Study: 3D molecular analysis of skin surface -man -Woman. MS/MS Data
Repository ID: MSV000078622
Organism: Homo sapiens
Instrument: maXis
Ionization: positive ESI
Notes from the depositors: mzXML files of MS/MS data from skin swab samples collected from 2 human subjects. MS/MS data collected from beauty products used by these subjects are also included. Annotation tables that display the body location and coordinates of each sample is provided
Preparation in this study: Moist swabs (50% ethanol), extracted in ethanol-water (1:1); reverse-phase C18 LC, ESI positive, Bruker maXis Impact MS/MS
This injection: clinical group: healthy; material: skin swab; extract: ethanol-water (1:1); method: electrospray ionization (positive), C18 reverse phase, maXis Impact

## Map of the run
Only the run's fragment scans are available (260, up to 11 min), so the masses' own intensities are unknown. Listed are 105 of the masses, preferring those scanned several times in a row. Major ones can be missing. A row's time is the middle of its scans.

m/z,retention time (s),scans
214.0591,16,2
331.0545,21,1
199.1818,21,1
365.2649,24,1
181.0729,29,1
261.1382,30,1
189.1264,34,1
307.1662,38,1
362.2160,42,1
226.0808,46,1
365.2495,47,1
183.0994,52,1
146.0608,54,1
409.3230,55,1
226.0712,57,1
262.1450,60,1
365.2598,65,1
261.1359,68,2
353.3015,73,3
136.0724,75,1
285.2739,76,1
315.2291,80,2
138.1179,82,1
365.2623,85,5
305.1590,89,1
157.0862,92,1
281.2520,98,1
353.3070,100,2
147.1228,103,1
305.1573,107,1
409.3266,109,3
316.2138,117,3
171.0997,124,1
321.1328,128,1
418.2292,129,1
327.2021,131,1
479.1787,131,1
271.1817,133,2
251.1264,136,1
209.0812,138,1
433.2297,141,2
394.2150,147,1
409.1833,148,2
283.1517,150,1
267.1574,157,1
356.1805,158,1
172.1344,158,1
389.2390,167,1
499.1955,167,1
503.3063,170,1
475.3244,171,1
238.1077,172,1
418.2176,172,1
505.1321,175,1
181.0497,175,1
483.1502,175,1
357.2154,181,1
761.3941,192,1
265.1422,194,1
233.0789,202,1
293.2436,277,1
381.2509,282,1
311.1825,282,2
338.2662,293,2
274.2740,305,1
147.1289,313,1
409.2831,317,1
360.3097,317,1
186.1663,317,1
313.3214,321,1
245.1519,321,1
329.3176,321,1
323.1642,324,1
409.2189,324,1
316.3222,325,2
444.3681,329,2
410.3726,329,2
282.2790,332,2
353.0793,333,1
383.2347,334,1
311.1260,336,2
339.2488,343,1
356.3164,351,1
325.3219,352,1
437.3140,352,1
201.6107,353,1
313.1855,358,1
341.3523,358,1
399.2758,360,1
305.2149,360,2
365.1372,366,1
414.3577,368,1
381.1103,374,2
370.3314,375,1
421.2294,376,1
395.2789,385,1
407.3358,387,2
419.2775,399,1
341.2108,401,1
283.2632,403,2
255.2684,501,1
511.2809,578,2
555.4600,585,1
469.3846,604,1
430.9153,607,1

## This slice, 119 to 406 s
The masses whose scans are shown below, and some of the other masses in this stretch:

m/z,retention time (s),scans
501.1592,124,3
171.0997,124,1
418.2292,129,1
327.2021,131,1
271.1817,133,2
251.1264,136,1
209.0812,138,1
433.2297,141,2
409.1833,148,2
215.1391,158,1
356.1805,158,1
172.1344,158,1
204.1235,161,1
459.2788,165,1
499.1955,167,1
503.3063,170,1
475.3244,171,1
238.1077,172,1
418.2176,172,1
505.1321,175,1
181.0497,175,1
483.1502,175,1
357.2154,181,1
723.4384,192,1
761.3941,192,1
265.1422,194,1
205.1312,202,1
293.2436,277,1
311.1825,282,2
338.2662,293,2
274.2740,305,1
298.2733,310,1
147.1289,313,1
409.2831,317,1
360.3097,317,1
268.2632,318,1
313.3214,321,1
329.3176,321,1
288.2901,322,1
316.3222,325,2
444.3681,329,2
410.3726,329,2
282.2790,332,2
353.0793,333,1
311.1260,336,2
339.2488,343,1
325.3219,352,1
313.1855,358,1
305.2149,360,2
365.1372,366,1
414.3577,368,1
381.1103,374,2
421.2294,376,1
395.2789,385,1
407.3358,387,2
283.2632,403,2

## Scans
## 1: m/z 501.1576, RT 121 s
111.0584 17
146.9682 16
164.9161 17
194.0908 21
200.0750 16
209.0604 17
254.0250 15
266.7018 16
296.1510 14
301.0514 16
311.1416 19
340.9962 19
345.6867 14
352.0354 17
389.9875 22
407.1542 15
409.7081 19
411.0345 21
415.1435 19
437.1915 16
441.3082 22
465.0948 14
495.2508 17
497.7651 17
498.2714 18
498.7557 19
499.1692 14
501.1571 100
Tentative composition C20H30NaO13+. Another ion of the same compound would help confirm this. Much of the strong signal is not assigned to this ion.

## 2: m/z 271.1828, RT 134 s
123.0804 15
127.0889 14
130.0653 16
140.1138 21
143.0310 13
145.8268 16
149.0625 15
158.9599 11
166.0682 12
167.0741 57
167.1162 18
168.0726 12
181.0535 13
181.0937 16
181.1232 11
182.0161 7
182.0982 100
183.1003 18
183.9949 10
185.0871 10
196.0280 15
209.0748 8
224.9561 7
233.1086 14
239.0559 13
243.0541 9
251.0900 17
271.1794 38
Tentatively Doxylamine, CN(C)CCOC(C)(c1ccccc1)c1ccccn1 (C17H22N2O, [M+H]+). Much of the strong signal is not assigned to this ion.

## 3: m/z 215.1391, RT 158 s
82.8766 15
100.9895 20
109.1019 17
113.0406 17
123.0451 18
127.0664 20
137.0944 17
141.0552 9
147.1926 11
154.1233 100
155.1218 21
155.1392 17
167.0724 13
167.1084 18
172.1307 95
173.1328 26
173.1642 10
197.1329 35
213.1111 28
Ion C10H19N2O3+, likely [M+H]+ of C10H18N2O3; structure open. Much of the strong signal is not assigned to this ion.

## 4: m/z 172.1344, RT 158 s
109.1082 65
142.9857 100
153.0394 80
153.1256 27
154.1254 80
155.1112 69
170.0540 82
Ion formula C9H18NO2+; adduct and structure open. Possibly formed in the source. Much of the strong signal is not assigned to this ion.

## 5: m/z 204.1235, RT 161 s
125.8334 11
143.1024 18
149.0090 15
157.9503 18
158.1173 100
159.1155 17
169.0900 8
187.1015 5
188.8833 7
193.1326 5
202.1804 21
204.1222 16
Tentative composition C9H18NO4+.

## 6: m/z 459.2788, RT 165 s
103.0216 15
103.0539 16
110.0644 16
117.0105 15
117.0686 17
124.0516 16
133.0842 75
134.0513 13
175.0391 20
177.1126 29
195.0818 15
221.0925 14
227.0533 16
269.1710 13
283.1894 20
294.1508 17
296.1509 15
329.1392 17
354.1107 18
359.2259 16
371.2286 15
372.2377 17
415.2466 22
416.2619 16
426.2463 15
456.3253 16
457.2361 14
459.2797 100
Tentative composition C20H43O11+. A better scan would help confirm this. Much of the strong signal is not assigned to this ion.

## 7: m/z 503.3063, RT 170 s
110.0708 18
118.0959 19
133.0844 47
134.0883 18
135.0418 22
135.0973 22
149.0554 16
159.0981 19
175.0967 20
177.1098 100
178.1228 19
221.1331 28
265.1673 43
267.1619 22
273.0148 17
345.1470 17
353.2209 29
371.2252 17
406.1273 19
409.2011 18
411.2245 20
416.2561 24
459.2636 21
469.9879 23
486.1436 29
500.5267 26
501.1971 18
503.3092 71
Tentative composition C22H47O12+. Much of the strong signal is not assigned to this ion.

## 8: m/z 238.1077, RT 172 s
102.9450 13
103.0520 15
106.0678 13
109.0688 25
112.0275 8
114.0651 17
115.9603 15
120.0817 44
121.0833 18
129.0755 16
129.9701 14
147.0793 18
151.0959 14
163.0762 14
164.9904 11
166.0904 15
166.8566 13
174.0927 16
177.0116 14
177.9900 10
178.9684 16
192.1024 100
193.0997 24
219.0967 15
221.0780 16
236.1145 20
Ion formula C12H16NO4+; adduct and structure open. Much of the strong signal is not assigned to this ion.

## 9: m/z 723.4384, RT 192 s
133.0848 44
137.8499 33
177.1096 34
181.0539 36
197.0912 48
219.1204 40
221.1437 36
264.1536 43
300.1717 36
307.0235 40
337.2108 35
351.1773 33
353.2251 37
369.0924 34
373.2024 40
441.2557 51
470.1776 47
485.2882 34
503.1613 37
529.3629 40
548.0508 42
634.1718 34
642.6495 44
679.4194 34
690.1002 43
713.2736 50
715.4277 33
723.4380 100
Tentative composition C32H67O17+. Much of the strong signal is not assigned to this ion.

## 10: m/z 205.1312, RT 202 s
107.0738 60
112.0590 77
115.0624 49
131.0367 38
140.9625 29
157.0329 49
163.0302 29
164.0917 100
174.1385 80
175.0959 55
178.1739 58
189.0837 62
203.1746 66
Ion formula C10H18N2NaO+; adduct and structure open. Another ion of the same compound would help confirm this.

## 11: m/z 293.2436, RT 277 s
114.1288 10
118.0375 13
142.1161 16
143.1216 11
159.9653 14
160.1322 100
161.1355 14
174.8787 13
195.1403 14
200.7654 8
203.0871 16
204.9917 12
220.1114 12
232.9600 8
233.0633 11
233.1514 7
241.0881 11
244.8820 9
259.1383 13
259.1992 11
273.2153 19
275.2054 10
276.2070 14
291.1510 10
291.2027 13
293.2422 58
Tentatively Edetol, CC(O)CN(CCN(CC(C)O)CC(C)O)CC(C)O (C14H32N2O4, [M+H]+).

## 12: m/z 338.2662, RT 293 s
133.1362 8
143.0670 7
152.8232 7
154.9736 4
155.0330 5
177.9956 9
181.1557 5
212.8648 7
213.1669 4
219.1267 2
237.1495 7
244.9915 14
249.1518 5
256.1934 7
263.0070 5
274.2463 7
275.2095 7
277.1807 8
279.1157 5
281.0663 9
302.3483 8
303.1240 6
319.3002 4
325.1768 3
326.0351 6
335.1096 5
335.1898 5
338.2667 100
Tentative composition C18H37NNaO3+. Another ion of the same compound would help confirm this.

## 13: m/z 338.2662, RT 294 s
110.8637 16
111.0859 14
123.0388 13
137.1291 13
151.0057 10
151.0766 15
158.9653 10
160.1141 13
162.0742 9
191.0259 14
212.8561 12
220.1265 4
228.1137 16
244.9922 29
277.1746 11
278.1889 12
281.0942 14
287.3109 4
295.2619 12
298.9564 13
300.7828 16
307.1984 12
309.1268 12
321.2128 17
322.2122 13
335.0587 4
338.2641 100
Tentative composition C18H37NNaO3+. Another ion of the same compound would help confirm this. Much of the strong signal is not assigned to this ion.

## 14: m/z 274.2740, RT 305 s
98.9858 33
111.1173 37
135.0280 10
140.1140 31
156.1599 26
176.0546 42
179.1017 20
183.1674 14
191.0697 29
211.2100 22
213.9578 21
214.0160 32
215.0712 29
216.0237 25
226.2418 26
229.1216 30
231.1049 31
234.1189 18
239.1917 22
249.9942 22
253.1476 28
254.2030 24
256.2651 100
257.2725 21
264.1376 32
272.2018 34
Tentative composition C16H36NO2+. Much of the strong signal is not assigned to this ion.

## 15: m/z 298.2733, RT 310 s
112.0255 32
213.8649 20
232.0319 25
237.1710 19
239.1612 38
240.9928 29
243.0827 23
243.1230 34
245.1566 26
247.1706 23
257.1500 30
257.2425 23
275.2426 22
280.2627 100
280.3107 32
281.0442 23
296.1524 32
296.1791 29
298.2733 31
Tentative composition C18H36NO2+. Much of the strong signal is not assigned to this ion.

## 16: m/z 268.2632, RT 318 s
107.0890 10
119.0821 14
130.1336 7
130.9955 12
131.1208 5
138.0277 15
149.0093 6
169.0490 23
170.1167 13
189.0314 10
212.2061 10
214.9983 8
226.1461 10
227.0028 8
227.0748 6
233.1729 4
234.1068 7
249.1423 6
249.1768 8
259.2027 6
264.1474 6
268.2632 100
Tentative composition C17H34NO+. Another ion of the same compound would help confirm this.

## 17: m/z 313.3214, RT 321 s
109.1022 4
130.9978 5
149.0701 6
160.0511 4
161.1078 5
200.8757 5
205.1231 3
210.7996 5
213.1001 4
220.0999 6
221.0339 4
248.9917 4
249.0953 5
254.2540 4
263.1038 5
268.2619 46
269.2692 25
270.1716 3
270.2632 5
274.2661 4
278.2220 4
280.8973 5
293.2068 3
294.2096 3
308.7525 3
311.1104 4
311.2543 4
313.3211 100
Tentative composition C19H41N2O+.
Peak formulas, by exact mass:
109.1022 C8H13+
268.2619 C17H34NO+ (loss of C2H7N)
313.3211 C19H41N2O+ (precursor)

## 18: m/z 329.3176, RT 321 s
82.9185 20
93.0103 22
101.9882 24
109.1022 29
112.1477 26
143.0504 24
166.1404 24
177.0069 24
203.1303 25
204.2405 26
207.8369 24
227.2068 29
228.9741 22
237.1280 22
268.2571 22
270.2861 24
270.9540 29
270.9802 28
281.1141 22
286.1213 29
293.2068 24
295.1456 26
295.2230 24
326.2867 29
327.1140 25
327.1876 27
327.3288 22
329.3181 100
Tentative composition C19H41N2O2+. Another ion of the same compound would help confirm this. Much of the strong signal is not assigned to this ion.

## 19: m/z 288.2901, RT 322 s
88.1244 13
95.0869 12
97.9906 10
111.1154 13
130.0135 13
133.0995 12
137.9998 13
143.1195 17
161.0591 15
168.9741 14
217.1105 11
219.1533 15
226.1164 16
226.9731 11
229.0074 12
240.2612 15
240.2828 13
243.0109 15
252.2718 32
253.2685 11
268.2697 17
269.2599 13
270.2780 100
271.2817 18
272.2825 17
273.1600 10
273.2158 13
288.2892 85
Tentative composition C17H38NO2+. Much of the strong signal is not assigned to this ion.

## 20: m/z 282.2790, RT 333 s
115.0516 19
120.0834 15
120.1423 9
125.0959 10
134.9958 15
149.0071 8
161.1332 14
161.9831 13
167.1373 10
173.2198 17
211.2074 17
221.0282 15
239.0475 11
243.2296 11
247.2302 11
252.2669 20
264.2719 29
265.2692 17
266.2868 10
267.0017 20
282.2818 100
Tentative composition C18H36NO+. A better scan would help confirm this.

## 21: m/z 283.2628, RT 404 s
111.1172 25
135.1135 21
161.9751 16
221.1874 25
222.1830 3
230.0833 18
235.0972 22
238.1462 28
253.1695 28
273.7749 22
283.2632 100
Tentative composition C18H35O2+. A better scan would help confirm this. Much of the strong signal is not assigned to this ion.

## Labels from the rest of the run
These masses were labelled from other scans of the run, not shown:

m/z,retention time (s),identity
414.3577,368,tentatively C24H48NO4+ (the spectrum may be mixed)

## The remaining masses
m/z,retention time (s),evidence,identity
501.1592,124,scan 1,tentatively C20H30NaO13+ (the spectrum may be mixed)
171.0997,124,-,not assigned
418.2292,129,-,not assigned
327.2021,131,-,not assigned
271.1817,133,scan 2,"tentatively Doxylamine, C17H22N2O [M+H]+ (the spectrum may be mixed)"
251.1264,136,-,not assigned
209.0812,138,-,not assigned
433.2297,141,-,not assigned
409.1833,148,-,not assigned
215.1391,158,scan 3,probably C10H18N2O3 [M+H]+ (the spectrum may be mixed)
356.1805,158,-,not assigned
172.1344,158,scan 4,probably C9H18NO2+ (the spectrum may be mixed)
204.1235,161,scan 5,tentatively C9H18NO4+
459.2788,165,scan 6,tentatively C20H43O11+ (the spectrum may be mixed)
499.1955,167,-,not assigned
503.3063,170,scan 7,tentatively C22H47O12+ (the spectrum may be mixed)
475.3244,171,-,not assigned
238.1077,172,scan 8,probably C12H16NO4+ (the spectrum may be mixed)
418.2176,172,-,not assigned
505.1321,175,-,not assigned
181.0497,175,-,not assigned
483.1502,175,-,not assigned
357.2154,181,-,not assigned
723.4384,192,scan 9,tentatively C32H67O17+ (the spectrum may be mixed)
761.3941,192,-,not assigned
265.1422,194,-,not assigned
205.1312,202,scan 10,probably C10H18N2NaO+
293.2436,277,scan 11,"tentatively Edetol, C14H32N2O4 [M+H]+, usually a lab contaminant"
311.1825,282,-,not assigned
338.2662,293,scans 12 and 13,tentatively C18H37NNaO3+
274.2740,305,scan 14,tentatively C16H36NO2+ (the spectrum may be mixed)
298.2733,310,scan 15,tentatively C18H36NO2+ (the spectrum may be mixed)
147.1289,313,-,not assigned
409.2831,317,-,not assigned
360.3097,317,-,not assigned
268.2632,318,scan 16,tentatively C17H34NO+
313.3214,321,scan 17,tentatively C19H41N2O+
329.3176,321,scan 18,tentatively C19H41N2O2+ (the spectrum may be mixed)
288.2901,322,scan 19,tentatively C17H38NO2+ (the spectrum may be mixed)
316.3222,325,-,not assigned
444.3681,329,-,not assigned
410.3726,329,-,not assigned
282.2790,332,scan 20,tentatively C18H36NO+
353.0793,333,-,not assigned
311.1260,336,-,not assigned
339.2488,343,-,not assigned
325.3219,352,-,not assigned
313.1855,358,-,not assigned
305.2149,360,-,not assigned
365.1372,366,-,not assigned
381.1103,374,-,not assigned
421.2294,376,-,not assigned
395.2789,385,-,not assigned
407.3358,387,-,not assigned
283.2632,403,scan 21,tentatively C18H35O2+ (the spectrum may be mixed)